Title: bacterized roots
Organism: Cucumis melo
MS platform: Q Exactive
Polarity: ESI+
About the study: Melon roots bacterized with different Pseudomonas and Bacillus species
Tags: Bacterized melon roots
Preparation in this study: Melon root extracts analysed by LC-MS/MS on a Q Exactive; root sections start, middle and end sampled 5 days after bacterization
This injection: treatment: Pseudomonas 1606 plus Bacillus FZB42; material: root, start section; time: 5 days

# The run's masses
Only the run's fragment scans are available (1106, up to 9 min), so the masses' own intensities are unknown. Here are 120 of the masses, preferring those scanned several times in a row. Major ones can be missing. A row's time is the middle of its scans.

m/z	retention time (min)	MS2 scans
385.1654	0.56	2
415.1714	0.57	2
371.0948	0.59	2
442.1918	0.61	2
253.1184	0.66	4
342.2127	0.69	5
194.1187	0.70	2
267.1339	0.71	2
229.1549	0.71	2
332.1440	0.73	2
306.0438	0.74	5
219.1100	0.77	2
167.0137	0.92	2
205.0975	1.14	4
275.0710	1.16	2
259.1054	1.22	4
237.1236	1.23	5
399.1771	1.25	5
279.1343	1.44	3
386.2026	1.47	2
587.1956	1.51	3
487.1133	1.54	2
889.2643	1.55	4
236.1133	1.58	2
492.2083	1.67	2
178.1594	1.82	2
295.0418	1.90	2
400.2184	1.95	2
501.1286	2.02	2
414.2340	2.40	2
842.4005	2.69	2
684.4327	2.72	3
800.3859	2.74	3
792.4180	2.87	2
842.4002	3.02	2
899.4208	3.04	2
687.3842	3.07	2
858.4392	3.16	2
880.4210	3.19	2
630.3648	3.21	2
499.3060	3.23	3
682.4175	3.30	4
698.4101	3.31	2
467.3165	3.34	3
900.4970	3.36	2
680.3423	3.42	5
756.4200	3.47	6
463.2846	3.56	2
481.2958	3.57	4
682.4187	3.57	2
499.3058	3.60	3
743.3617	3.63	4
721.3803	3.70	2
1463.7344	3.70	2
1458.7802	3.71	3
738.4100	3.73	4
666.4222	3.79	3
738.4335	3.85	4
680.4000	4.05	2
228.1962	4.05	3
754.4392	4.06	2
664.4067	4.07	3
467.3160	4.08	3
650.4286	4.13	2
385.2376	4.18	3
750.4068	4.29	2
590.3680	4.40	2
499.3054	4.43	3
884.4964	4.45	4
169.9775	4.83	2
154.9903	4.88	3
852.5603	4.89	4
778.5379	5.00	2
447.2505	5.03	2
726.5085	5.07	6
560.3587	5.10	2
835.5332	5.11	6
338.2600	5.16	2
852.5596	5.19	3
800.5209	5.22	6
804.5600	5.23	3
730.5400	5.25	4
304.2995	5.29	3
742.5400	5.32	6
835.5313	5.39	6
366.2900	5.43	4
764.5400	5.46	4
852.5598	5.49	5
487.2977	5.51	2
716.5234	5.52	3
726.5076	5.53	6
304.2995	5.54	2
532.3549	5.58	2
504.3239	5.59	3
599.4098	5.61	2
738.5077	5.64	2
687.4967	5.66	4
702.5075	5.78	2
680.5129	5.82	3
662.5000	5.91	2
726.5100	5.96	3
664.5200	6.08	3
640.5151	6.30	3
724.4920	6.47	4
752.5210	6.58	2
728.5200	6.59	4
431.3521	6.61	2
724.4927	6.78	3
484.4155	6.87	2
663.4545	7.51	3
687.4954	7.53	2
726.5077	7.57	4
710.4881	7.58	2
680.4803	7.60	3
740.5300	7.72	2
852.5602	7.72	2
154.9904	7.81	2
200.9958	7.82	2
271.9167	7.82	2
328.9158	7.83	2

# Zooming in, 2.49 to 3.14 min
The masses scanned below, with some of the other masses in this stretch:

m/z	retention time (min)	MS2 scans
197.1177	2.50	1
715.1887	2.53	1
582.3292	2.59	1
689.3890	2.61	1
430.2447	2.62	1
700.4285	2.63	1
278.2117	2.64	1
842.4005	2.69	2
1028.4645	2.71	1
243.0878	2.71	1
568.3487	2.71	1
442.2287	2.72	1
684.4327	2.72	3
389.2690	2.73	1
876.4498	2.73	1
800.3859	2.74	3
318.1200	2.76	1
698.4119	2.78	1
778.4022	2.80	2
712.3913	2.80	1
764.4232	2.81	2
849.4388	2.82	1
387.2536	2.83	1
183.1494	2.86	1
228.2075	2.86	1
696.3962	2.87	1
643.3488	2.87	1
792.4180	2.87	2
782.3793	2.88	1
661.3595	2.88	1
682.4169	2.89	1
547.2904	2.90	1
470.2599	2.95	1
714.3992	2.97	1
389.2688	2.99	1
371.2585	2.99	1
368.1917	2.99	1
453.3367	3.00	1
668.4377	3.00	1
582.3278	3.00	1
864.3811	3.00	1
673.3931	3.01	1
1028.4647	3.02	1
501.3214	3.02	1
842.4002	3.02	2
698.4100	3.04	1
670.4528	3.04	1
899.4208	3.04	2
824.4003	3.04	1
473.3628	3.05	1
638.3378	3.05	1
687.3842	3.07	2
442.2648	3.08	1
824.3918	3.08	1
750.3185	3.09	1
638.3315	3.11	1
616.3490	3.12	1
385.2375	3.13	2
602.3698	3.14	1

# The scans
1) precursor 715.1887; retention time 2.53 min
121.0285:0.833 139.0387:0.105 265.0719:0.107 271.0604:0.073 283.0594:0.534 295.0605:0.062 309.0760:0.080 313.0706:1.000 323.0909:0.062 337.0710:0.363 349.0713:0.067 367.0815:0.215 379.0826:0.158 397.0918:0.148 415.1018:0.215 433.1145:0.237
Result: Likely formula C34H34O17 ([M+H]+, ion C34H35O17+). Confidence 0.99.
Fragment ions:
121.0285 C7H5O2+
139.0387 C7H7O3+
265.0719 C13H13O6+
271.0604 C15H11O5+
283.0594 C16H11O5+
295.0605 C17H11O5+
309.0760 C18H13O5+
313.0706 C17H13O6+
323.0909 C19H15O5+
337.0710 C19H13O6+
349.0713 C20H13O6+
367.0815 C20H15O7+
379.0826 C21H15O7+
397.0918 C21H17O8+
415.1018 C21H19O9+
433.1145 C21H21O10+
Possible structures for C34H34O17 [M+H]+ (probability):
O=C(OCC1OC(OC2C(c3c(O)cc4oc(-c5ccc(O)cc5)cc(=O)c4c3O)OC(CO)C(O)C2O)C(O)C(O)C1O)c1ccc(O)cc1 (in silico), p=0.15
O=C(OCC1OC(Oc2cc3oc(-c4ccc(O)cc4)cc(=O)c3c(O)c2C2OC(CO)C(O)C(O)C2O)C(O)C(O)C1O)c1ccc(O)cc1 (in silico), p=0.06
not listed, p=0.79

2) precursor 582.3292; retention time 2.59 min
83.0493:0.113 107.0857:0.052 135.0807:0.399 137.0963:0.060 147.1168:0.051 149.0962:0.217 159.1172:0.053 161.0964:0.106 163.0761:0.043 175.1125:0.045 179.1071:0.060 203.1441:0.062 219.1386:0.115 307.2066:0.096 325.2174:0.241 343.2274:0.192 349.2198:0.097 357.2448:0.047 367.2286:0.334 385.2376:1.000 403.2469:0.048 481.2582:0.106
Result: Tentatively CC(=O)C1C(O)CC2(C)C3CC=C4C(CC(OC5OC(CO)C(O)C(O)C5O)C(=O)C4(C)C)C3(C)C(=O)CC12C or a related isomer (C30H44O10, [M+NH4]+). Confidence 0.51.
Fragment ions:
83.0493 C5H7O+
107.0857 C8H11+
135.0807 C9H11O+
137.0963 C9H13O+
147.1168 C11H15+
149.0962 C10H13O+
159.1172 C12H15+
161.0964 C11H13O+
163.0761 C10H11O2+
175.1125 C12H15O+
179.1071 C11H15O2+
219.1386 C14H19O2+
307.2066 C22H27O+
325.2174 C22H29O2+
343.2274 C22H31O3+
385.2376 C24H33O4+ (loss of C6H15NO6)
403.2469 C24H35O5+ (loss of C6H13NO5)
481.2582 C29H37O6+
Possible structures for C30H44O10 [M+NH4]+ (probability):
CC(=O)C1C(O)CC2(C)C3CC=C4C(CC(OC5OC(CO)C(O)C(O)C5O)C(=O)C4(C)C)C3(C)C(=O)CC12C, p=0.39
not listed, p=0.61

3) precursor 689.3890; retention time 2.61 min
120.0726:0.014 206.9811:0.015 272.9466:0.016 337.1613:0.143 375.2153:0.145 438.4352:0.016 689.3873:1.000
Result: Likely formula C36H58O11 ([M+Na]+, ion C36H58NaO11+). Confidence 0.73.
Fragment ions:
337.1613 C16H26NaO6+
689.3873 C36H58NaO11+ precursor

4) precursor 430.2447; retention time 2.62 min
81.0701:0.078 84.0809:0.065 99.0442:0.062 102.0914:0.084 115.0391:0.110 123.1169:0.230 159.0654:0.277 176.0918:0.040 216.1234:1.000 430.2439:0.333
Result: Likely COC(=O)CCC(=O)OCCN1C(C)(C)CC(OC(=O)CCC(=O)OC)CC1(C)C (C21H35NO8, [M+H]+). Confidence 0.78. Class: Carboxylic acids and derivatives.
Fragment ions:
81.0701 C6H9+
84.0809 C5H10N+ tetrahydropyridinium (piperidine type)
99.0442 C5H7O2+
102.0914 C5H12NO+
115.0391 C5H7O3+ (*C(=O)CCC(=O)OC)
123.1169 C9H15+
159.0654 C7H11O4+ (*CCOC(=O)CCC(=O)OC)
176.0918 C7H14NO4+
216.1234 C10H18NO4+
430.2439 C21H36NO8+ precursor
Possible structures for C21H35NO8 [M+H]+ (probability):
COC(=O)CCC(=O)OCCN1C(C)(C)CC(OC(=O)CCC(=O)OC)CC1(C)C, p=0.78
not listed, p=0.22

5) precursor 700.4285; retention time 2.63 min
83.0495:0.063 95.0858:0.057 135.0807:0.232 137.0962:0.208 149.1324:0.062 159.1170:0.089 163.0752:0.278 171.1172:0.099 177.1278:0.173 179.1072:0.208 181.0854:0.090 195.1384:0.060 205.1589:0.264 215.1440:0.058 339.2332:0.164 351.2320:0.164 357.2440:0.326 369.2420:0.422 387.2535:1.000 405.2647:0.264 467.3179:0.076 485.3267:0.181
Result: Candidate ion formulas, none certain: C36H62NO12+, score 0.71. Top candidate: [M+NH4]+ of C36H58O12. Assuming C36H62NO12+: fragments: 405.2647 C24H37O5+, 387.2535 C24H35O4+, 369.2420 C24H33O3+, 357.2440 C23H33O3+, 351.2320 C24H31O2+, 339.2332 C23H31O2+, 215.1440 C15H19O+, 205.1589 C14H21O+, 195.1384 C12H19O2+, 181.0854 C10H13O3+, 179.1072 C11H15O2+, 177.1278 C12H17O+, 171.1172 C13H15+, 163.0752 C10H11O2+, 159.1170 C12H15+, 149.1324 C11H17+, 137.0962 C9H13O+, 135.0807 C9H11O+, 95.0858 C7H11+, 83.0495 C5H7O+. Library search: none.

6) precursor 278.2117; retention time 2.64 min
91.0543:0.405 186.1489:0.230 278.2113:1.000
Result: Likely formula C17H28NO2 ([M]+, ion C17H28NO2+). Confidence 0.86.
Fragment ions:
91.0543 C7H7+ (loss of C10H21NO2)
186.1489 C10H20NO2+ (loss of C7H8)
278.2113 C17H28NO2+ precursor
Possible structures (probability):
C[N+](C)(CCCCCCCC(=O)O)Cc1ccccc1 as [M]+ (in silico), p=0.14
10-(benzylamino)decanoic acid, O=C(O)CCCCCCCCCNCc1ccccc1 as [M+H]+, p=0.05
1-(3,5-dimethylpiperidin-1-yl)-3-phenylmethoxypropan-2-ol, CC1CC(C)CN(CC(O)COCc2ccccc2)C1 as [M+H]+, p=0.03
not listed, p=0.78

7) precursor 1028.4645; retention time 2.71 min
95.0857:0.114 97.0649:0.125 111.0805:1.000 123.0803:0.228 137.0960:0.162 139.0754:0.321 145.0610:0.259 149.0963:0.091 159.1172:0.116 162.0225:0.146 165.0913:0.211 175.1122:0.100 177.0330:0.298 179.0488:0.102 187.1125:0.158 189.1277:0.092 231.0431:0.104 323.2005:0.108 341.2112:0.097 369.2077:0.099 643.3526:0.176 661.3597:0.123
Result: Best ion formula, uncertain: C48H74N3O19S+. A better scan would help confirm this. Confidence 0.72.
Fragment ions:
95.0857 C7H11+
97.0649 C6H9O+
111.0805 C7H11O+
123.0803 C8H11O+
137.0960 C9H13O+
139.0754 C8H11O2+
145.0610 C5H9N2O3+
149.0963 C10H13O+
159.1172 C12H15+
162.0225 C5H8NO3S+
165.0913 C10H13O2+
175.1122 C12H15O+
187.1125 C13H15O+
189.1277 C13H17O+

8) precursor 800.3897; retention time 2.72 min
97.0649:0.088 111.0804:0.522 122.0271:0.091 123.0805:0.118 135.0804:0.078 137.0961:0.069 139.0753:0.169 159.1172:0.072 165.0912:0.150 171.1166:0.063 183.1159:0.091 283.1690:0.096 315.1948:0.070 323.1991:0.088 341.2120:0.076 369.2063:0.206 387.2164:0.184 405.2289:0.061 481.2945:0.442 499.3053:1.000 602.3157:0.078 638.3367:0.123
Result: Likely formula C39H61NO14S ([M+H]+, ion C39H62NO14S+). Confidence 0.76.
Fragment ions:
97.0649 C6H9O+
111.0804 C7H11O+
122.0271 C3H8NO2S+
123.0805 C8H11O+
135.0804 C9H11O+
137.0961 C9H13O+
139.0753 C8H11O2+
159.1172 C12H15+
165.0912 C10H13O2+
171.1166 C13H15+
183.1159 C14H15+
283.1690 C19H23O2+
315.1948 C20H27O3+
323.1991 C22H27O2+
341.2120 C22H29O3+
369.2063 C23H29O4+
387.2164 C23H31O5+
481.2945 C30H41O5+
499.3053 C30H43O6+
638.3367 C33H52NO9S+ (loss of C6H10O5)
Possible structures for C39H61NO14S [M+H]+ (probability):
CC1(C)C(=O)C(OC2OC(CO)C(O)C(O)C2O)CC2C1=CCC1C2(C)C(=O)CC2(C)C(C(C)(O)C(=O)CC(SCC(N)C(=O)O)C(C)(C)O)C(O)CC12C (in silico), p=0.14
not listed, p=0.86

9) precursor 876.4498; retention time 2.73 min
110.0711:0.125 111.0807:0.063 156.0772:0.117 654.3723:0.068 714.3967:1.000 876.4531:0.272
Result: Mass differences fit C6H10O5 to 714.3967. Fragments with one fitting formula: 111.0807 C7H11O+, 110.0711 C5H8N3+. Formula: undetermined. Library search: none.

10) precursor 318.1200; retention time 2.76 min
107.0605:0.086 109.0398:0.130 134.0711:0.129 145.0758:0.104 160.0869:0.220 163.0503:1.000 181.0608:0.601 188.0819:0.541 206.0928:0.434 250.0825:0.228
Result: Likely formula C14H15N5O4 ([M+H]+, ion C14H16N5O4+). Confidence 0.70.
Fragment ions:
107.0605 C6H7N2+
109.0398 C5H5N2O+
134.0711 C7H8N3+ (loss of C7H8N2O4)
145.0758 C9H9N2+ (loss of C5H7N3O4)
160.0869 C9H10N3+ (loss of C5H6N2O4)
163.0503 C8H7N2O2+ (loss of C6H9N3O2)
181.0608 C8H9N2O3+ (loss of C6H7N3O)
188.0819 C10H10N3O+ (loss of C4H6N2O3)
206.0928 C10H12N3O2+ (loss of C4H4N2O2)
250.0825 C11H12N3O4+ (loss of C3H4N2)

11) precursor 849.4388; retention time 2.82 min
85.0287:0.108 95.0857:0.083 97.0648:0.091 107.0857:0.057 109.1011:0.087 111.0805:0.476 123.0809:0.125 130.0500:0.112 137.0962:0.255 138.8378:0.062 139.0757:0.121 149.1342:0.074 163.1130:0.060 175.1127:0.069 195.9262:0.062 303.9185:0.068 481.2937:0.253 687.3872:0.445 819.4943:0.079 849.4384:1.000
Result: Mass differences fit C6H10O5 to 687.3872. Fragments with one fitting formula: 139.0757 C8H11O2+, 137.0962 C9H13O+, 130.0500 C5H8NO3+, 123.0809 C8H11O+, 111.0805 C7H11O+, 109.1011 C8H13+, 107.0857 C8H11+, 97.0648 C6H9O+, 95.0857 C7H11+, 85.0287 C4H5O2+. Formula: undetermined. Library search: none.

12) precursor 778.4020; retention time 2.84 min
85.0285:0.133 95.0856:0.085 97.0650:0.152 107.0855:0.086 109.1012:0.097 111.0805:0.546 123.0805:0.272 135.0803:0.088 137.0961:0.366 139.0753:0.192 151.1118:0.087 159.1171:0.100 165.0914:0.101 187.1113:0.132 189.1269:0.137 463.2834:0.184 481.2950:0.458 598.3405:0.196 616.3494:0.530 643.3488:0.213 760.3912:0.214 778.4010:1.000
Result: Best ion formula, uncertain: C40H60NO14+. Confidence 0.58.
Fragment ions:
85.0285 C4H5O2+
95.0856 C7H11+
97.0650 C6H9O+
107.0855 C8H11+
109.1012 C8H13+
111.0805 C7H11O+
123.0805 C8H11O+
135.0803 C9H11O+
137.0961 C9H13O+
139.0753 C8H11O2+
151.1118 C10H15O+
159.1171 C12H15+
165.0914 C10H13O2+
187.1113 C13H15O+
189.1269 C13H17O+
463.2834 C30H39O4+
481.2950 C30H41O5+
598.3405 C34H48NO8+ (loss of C6H12O6)
616.3494 C34H50NO9+ (loss of C6H10O5)
643.3488 C36H51O10+ (loss of C4H9NO4)
760.3912 C40H58NO13+ (loss of H2O)
778.4010 C40H60NO14+ precursor

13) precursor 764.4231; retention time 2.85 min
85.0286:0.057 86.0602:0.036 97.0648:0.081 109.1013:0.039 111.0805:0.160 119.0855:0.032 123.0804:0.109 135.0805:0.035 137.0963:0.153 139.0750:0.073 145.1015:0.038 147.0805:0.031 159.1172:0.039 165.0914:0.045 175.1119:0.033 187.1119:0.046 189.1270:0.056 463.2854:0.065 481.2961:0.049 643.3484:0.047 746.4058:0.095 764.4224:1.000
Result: Best ion formula, uncertain: C40H62NO13+. Confidence 0.59.
Fragment ions:
85.0286 C4H5O2+
97.0648 C6H9O+
109.1013 C8H13+
111.0805 C7H11O+
119.0855 C9H11+
123.0804 C8H11O+
135.0805 C9H11O+
137.0963 C9H13O+
139.0750 C8H11O2+
145.1015 C11H13+
147.0805 C10H11O+
159.1172 C12H15+
165.0914 C10H13O2+
175.1119 C12H15O+
187.1119 C13H15O+
189.1270 C13H17O+
463.2854 C30H39O4+
481.2961 C30H41O5+
643.3484 C36H51O10+ (loss of C4H11NO3)
764.4224 C40H62NO13+ precursor

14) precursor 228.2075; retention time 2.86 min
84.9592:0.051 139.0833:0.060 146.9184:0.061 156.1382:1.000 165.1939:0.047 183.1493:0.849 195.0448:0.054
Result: Best ion formula, uncertain: C12H26N3O+. A better scan would help confirm this. Confidence 0.84.
Fragment ions:
156.1382 C9H18NO+ (loss of C3H8N2)
183.1493 C10H19N2O+ (loss of C2H7N)

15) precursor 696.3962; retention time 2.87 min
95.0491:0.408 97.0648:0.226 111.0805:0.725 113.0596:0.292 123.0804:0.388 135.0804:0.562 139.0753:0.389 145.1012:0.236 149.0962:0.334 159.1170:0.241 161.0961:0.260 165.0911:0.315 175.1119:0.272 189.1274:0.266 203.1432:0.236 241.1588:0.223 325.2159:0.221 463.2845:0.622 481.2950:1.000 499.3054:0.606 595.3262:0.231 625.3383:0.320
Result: Likely formula C36H54O12 ([M+NH4]+, ion C36H58NO12+). Confidence 0.99.
Fragment ions:
95.0491 C6H7O+
97.0648 C6H9O+
111.0805 C7H11O+
113.0596 C6H9O2+
123.0804 C8H11O+
135.0804 C9H11O+
139.0753 C8H11O2+
145.1012 C11H13+
149.0962 C10H13O+
159.1170 C12H15+
161.0961 C11H13O+
165.0911 C10H13O2+
175.1119 C12H15O+
189.1274 C13H17O+
203.1432 C14H19O+
241.1588 C17H21O+
325.2159 C22H29O2+
499.3054 C30H43O6+ (loss of C6H15NO6)
595.3262 C35H47O8+
625.3383 C36H49O9+
Possible structures for C36H54O12 [M+NH4]+ (probability):
arvenin III, CC(C)(O)C=CC(=O)C(C)(O)C1C(O)CC2(C)C3CC=C4C(CC(OC5OC(CO)C(O)C(O)C5O)C(=O)C4(C)C)C3(C)C(=O)CC12C, p=0.12
not listed, p=0.88

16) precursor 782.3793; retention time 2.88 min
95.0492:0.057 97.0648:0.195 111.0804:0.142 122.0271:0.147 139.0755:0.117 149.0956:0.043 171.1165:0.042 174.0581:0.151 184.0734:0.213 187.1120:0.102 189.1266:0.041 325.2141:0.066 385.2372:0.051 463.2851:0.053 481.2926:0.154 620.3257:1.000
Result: Likely formula C39H59NO13S ([M+H]+, ion C39H60NO13S+). A better scan would help confirm this. Confidence 0.76.
Fragment ions:
95.0492 C6H7O+
97.0648 C6H9O+
111.0804 C7H11O+
122.0271 C3H8NO2S+
139.0755 C8H11O2+
149.0956 C10H13O+
171.1165 C13H15+
174.0581 C7H12NO2S+
187.1120 C13H15O+
189.1266 C13H17O+
385.2372 C24H33O4+
463.2851 C30H39O4+
620.3257 C33H50NO8S+ (loss of C6H10O5)

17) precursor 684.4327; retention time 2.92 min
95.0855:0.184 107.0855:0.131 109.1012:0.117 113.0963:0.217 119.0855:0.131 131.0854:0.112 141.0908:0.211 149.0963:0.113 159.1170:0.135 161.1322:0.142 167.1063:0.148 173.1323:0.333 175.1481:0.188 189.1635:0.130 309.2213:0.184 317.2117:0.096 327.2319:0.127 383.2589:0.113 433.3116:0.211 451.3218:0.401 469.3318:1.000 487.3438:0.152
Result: Likely formula C36H58O11 ([M+NH4]+, ion C36H62NO11+). Confidence 0.96.
Fragment ions:
95.0855 C7H11+
107.0855 C8H11+
109.1012 C8H13+
113.0963 C7H13O+
119.0855 C9H11+
131.0854 C10H11+
141.0908 C8H13O2+
149.0963 C10H13O+
159.1170 C12H15+
161.1322 C12H17+
167.1063 C10H15O2+
173.1323 C13H17+
175.1481 C13H19+
189.1635 C14H21+
309.2213 C22H29O+
317.2117 C20H29O3+
327.2319 C22H31O2+
487.3438 C30H47O5+ (loss of C6H15NO6)

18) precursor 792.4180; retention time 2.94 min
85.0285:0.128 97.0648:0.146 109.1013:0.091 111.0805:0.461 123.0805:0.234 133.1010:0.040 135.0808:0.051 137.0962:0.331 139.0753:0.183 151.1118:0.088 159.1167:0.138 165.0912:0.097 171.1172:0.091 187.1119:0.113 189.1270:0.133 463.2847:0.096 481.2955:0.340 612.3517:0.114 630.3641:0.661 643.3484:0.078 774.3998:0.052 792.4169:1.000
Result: Mass differences fit C6H10O5 to 630.3641, C6H12O6 to 612.3517. Fragments with one fitting formula: 171.1172 C13H15+, 159.1167 C12H15+, 151.1118 C10H15O+, 137.0962 C9H13O+, 135.0808 C9H11O+, 133.1010 C10H13+, 123.0805 C8H11O+, 111.0805 C7H11O+, 109.1013 C8H13+, 97.0648 C6H9O+, 85.0285 C4H5O2+. Formula: undetermined. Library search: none.

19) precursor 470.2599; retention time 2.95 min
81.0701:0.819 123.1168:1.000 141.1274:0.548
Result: Best ion formula, uncertain: C20H40NO11+. Confidence 0.73.
Fragment ions:
81.0701 C6H9+
123.1168 C9H15+
141.1274 C9H17O+

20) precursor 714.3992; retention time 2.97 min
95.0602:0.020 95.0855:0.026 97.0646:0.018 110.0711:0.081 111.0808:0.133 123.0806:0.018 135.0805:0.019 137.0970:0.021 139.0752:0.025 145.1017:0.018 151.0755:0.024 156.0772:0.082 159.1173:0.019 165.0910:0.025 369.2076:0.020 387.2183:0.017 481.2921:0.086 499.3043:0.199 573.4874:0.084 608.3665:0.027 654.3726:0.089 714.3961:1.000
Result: Fragments with one fitting formula: 159.1173 C12H15+, 145.1017 C11H13+, 135.0805 C9H11O+, 123.0806 C8H11O+, 111.0808 C7H11O+, 110.0711 C5H8N3+, 95.0855 C7H11+, 95.0602 C5H7N2+. Commonly read as 110.0711 (histidine immonium), though other structures fit. Formula: undetermined. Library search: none.

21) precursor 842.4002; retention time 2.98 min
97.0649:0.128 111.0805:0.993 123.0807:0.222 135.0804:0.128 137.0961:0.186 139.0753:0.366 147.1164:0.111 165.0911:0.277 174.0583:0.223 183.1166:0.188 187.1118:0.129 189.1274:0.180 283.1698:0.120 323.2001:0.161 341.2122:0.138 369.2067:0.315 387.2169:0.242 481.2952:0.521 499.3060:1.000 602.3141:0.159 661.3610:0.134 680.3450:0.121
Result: Best ion formula, uncertain: C41H64NO15S+. Confidence 0.69.
Fragment ions:
97.0649 C6H9O+
111.0805 C7H11O+
123.0807 C8H11O+
135.0804 C9H11O+
137.0961 C9H13O+
139.0753 C8H11O2+
147.1164 C11H15+
165.0911 C10H13O2+
174.0583 C7H12NO2S+
183.1166 C14H15+
187.1118 C13H15O+
189.1274 C13H17O+
283.1698 C19H23O2+
323.2001 C22H27O2+
341.2122 C22H29O3+
369.2067 C23H29O4+
387.2169 C23H31O5+
481.2952 C30H41O5+
499.3060 C30H43O6+
602.3141 C33H48NO7S+
680.3450 C35H54NO10S+ (loss of C6H10O5)

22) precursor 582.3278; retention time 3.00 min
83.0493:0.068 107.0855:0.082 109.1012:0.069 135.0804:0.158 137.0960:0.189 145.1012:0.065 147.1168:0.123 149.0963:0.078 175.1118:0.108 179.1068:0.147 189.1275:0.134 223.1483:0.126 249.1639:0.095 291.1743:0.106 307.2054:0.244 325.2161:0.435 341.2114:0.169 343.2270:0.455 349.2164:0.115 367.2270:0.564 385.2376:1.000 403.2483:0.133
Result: Tentatively CC(=O)C1C(O)CC2(C)C3CC=C4C(CC(OC5OC(CO)C(O)C(O)C5O)C(=O)C4(C)C)C3(C)C(=O)CC12C or a related isomer (C30H44O10, [M+NH4]+). Confidence 0.51.
Fragment ions:
83.0493 C5H7O+
107.0855 C8H11+
109.1012 C8H13+
135.0804 C9H11O+
137.0960 C9H13O+
145.1012 C11H13+
147.1168 C11H15+
149.0963 C10H13O+
175.1118 C12H15O+
179.1068 C11H15O2+
189.1275 C13H17O+
223.1483 C17H19+
249.1639 C19H21+
291.1743 C21H23O+
307.2054 C22H27O+
325.2161 C22H29O2+
341.2114 C22H29O3+
343.2270 C22H31O3+
385.2376 C24H33O4+ (loss of C6H15NO6)
403.2483 C24H35O5+ (loss of C6H13NO5)
Possible structures for C30H44O10 [M+NH4]+ (probability):
CC(=O)C1C(O)CC2(C)C3CC=C4C(CC(OC5OC(CO)C(O)C(O)C5O)C(=O)C4(C)C)C3(C)C(=O)CC12C, p=0.39
not listed, p=0.61

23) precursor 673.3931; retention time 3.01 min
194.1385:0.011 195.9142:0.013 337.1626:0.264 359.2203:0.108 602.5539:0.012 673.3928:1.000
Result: Likely formula C36H58O10 ([M+Na]+, ion C36H58NaO10+). Confidence 0.97.
Fragment ions:
337.1626 C16H26NaO6+
673.3928 C36H58NaO10+ precursor

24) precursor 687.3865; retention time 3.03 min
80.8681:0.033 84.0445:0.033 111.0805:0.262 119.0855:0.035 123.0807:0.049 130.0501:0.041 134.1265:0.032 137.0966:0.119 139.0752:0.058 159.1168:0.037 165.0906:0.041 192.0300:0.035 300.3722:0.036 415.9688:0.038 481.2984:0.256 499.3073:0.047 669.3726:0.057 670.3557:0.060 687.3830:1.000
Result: Best ion formula, uncertain: C37H55N2O10+. A better scan would help confirm this. Confidence 0.72.
Fragment ions:
84.0445 C4H6NO+
111.0805 C7H11O+
119.0855 C9H11+
123.0807 C8H11O+
130.0501 C5H8NO3+
137.0966 C9H13O+
139.0752 C8H11O2+
159.1168 C12H15+
165.0906 C10H13O2+
192.0300 C9H6NO4+
499.3073 C30H43O6+ (loss of C7H12N2O4)
669.3726 C37H53N2O9+ (loss of H2O)
670.3557 C37H52NO10+ (loss of NH3)
687.3830 C37H55N2O10+ precursor

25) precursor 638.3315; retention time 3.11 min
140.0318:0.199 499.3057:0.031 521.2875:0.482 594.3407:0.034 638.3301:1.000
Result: Candidate ion formulas, none certain: C36H48NO9+, score 0.48. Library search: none.

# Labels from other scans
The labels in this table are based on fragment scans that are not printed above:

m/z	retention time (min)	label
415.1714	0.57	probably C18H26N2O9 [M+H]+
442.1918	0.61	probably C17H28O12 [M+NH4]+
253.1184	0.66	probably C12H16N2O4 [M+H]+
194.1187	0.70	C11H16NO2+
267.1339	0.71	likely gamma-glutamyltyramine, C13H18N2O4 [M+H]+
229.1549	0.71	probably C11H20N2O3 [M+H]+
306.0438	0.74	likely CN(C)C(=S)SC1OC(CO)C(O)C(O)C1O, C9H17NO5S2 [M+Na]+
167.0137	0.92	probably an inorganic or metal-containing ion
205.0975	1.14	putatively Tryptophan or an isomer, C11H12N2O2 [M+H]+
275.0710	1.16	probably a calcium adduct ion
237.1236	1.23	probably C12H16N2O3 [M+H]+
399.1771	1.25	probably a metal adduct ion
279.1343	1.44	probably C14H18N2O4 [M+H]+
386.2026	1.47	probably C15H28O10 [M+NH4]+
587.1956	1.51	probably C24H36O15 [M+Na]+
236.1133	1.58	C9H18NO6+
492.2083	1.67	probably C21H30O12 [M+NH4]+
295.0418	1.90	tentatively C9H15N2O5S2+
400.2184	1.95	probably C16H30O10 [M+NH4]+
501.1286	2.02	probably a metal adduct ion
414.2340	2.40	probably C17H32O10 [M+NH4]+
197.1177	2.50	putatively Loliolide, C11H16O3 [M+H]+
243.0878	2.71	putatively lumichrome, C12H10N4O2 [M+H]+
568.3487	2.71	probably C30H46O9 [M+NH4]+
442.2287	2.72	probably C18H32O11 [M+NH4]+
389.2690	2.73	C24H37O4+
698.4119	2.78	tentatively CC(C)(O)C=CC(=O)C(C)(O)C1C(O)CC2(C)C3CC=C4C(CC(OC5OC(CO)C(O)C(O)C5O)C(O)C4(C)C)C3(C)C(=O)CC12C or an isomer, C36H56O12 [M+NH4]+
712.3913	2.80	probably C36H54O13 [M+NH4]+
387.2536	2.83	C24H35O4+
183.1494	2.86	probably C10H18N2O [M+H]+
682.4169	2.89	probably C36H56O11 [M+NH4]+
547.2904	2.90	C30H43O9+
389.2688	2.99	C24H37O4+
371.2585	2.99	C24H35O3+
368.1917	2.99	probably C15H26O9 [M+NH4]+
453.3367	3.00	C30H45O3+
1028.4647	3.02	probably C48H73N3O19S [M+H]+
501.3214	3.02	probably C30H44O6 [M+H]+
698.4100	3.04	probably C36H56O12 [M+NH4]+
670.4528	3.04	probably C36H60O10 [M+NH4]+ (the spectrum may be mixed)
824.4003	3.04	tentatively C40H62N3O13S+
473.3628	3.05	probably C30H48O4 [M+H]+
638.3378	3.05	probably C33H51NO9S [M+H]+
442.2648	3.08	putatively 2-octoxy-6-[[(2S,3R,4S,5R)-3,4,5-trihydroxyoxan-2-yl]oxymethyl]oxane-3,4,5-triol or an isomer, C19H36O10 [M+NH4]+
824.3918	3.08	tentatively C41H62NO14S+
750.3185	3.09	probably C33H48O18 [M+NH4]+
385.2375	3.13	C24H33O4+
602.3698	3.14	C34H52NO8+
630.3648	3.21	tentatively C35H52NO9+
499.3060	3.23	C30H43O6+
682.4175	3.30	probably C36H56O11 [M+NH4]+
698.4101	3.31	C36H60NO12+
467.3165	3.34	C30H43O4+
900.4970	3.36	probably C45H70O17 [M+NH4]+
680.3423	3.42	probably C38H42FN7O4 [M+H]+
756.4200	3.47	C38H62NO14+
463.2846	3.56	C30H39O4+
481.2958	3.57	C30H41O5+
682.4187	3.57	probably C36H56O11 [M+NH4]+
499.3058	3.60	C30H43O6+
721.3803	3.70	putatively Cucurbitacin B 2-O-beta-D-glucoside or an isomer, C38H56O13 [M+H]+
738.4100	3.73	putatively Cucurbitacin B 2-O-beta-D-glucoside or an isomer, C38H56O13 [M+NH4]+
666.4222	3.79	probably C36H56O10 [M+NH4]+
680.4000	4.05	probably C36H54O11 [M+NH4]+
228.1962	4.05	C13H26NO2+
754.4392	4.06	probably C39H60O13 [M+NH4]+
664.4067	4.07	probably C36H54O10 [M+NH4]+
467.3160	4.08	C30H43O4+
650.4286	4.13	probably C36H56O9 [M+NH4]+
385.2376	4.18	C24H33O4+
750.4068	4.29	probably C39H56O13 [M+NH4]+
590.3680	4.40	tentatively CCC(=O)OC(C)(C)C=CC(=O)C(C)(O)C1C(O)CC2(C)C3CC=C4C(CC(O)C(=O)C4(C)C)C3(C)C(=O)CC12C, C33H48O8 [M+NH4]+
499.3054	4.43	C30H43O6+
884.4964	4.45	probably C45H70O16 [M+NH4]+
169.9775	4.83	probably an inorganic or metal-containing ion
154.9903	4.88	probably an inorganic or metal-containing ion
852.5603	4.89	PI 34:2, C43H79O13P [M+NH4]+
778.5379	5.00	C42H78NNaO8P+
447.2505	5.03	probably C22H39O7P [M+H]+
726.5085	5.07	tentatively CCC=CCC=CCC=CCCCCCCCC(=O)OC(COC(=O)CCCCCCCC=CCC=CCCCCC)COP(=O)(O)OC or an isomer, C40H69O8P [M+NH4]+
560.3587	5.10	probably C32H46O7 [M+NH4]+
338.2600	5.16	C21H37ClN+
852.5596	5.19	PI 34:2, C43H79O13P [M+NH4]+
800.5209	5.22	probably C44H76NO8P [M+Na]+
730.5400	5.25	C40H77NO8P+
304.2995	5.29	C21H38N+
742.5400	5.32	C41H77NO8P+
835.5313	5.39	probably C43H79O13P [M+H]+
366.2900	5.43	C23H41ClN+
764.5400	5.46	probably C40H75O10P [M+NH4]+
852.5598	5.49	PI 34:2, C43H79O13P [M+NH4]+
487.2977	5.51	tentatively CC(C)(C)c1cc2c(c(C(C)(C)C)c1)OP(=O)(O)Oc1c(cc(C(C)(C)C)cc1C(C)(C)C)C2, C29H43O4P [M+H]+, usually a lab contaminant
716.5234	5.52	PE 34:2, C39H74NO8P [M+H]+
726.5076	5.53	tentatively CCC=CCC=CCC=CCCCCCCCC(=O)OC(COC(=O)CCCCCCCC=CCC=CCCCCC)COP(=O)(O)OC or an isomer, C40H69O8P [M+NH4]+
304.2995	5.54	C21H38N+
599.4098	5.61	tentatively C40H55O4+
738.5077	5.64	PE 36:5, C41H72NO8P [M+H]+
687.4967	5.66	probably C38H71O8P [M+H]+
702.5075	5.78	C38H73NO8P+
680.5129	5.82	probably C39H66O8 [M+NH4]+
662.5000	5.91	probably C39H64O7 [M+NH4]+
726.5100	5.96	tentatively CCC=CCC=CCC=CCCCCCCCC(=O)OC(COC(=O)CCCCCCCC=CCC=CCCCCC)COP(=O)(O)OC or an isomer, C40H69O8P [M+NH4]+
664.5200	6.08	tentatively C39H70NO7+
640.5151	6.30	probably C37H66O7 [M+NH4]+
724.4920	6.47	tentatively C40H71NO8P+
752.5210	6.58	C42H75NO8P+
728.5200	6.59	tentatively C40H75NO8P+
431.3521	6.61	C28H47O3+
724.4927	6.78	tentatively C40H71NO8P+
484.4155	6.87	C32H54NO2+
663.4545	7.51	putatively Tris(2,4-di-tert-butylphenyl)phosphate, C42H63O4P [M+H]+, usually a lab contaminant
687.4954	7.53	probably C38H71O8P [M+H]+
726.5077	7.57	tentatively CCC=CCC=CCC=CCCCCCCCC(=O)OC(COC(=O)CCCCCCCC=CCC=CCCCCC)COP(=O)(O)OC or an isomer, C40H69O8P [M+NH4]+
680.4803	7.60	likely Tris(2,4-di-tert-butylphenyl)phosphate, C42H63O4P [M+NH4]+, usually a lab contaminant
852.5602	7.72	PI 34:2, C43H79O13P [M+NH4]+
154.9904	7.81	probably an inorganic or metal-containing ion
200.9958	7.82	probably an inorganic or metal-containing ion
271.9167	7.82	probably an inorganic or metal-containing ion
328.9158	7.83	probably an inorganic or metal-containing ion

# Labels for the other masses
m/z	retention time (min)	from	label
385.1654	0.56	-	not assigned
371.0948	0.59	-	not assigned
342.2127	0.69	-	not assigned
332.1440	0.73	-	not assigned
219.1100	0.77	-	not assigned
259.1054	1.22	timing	probably [M+Na]+ of the molecule that gives 237.1236 (C12H16N2O3)
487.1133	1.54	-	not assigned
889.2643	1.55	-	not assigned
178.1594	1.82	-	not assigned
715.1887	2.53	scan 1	probably C34H34O17 [M+H]+
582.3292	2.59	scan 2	tentatively CC(=O)C1C(O)CC2(C)C3CC=C4C(CC(OC5OC(CO)C(O)C(O)C5O)C(=O)C4(C)C)C3(C)C(=O)CC12C or an isomer, C30H44O10 [M+NH4]+
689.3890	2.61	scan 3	probably C36H58O11 [M+Na]+
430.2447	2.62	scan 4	likely COC(=O)CCC(=O)OCCN1C(C)(C)CC(OC(=O)CCC(=O)OC)CC1(C)C, C21H35NO8 [M+H]+, usually a lab contaminant
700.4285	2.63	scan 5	not assigned
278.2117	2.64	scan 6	probably C17H28NO2 [M]+
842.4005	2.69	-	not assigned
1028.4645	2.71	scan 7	tentatively C48H74N3O19S+
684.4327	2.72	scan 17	probably C36H58O11 [M+NH4]+
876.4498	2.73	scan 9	not assigned
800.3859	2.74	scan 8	probably C39H61NO14S [M+H]+
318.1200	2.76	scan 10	probably C14H15N5O4 [M+H]+
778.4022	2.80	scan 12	tentatively C40H60NO14+
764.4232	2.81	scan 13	tentatively C40H62NO13+
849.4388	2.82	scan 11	not assigned
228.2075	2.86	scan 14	tentatively C12H26N3O+
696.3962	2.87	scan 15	probably C36H54O12 [M+NH4]+
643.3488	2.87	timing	probably [M+H-2H2O]+ of the molecule that gives 696.3962 (C36H54O12)
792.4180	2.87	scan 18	not assigned
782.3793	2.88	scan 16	probably C39H59NO13S [M+H]+
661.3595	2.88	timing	probably [M+H-H2O]+ of the molecule that gives 696.3962 (C36H54O12)
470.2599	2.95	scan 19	tentatively C20H40NO11+
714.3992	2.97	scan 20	not assigned
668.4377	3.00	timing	probably [M+NH4]+ of the molecule that gives 673.3931 (C36H58O10)
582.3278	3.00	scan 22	tentatively CC(=O)C1C(O)CC2(C)C3CC=C4C(CC(OC5OC(CO)C(O)C(O)C5O)C(=O)C4(C)C)C3(C)C(=O)CC12C or an isomer, C30H44O10 [M+NH4]+
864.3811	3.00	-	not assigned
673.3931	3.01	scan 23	probably C36H58O10 [M+Na]+
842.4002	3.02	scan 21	tentatively C41H64NO15S+
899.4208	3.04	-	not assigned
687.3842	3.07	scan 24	tentatively C37H55N2O10+
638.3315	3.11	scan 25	not assigned
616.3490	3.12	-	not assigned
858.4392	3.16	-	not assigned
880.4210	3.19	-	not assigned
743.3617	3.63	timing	probably [M+Na]+ of the molecule that gives 721.3803 (putatively Cucurbitacin B 2-O-beta-D-glucoside or an isomer)
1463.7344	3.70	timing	probably [2M+Na]+ of the molecule that gives 721.3803 (putatively Cucurbitacin B 2-O-beta-D-glucoside or an isomer)
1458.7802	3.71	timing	probably [2M+NH4]+ of the molecule that gives 721.3803 (putatively Cucurbitacin B 2-O-beta-D-glucoside or an isomer)
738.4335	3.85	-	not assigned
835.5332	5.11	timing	probably [M+H]+ of the molecule that gives 852.5596 (PI 34:2)
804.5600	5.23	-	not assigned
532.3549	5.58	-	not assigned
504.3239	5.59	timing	probably [M+NH4]+ of the molecule that gives 487.2977 (C29H43O4P), usually a lab contaminant
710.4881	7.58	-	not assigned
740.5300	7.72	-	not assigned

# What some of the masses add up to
- At 1.23 min, 2 masses probably come from one molecule, C12H16N2O3: 237.1236 [M+H]+ and 259.1054 [M+Na]+.
- At 2.87 min, 3 masses probably come from one molecule, C36H54O12: 696.3962 [M+NH4]+, 661.3595 [M+H-H2O]+ and 643.3488 [M+H-2H2O]+.
- At 3.01 min, 2 masses probably come from one molecule, C36H58O10: 673.3931 [M+Na]+ and 668.4377 [M+NH4]+.
- At 3.70 min, 4 masses probably come from one molecule, putatively Cucurbitacin B 2-O-beta-D-glucoside or an isomer (C38H56O13): 721.3803 [M+H]+, 743.3617 [M+Na]+, 1463.7344 [2M+Na]+ and 1458.7802 [2M+NH4]+.
- At 5.19 min, 2 masses probably come from one molecule, PI 34:2 (C43H79O13P): 852.5596 [M+NH4]+ and 835.5332 [M+H]+.
- At 5.51 min, 2 masses probably come from one molecule, tentatively CC(C)(C)c1cc2c(c(C(C)(C)C)c1)OP(=O)(O)Oc1c(cc(C(C)(C)C)cc1C(C)(C)C)C2 (C29H43O4P), usually a lab contaminant: 487.2977 [M+H]+ and 504.3239 [M+NH4]+.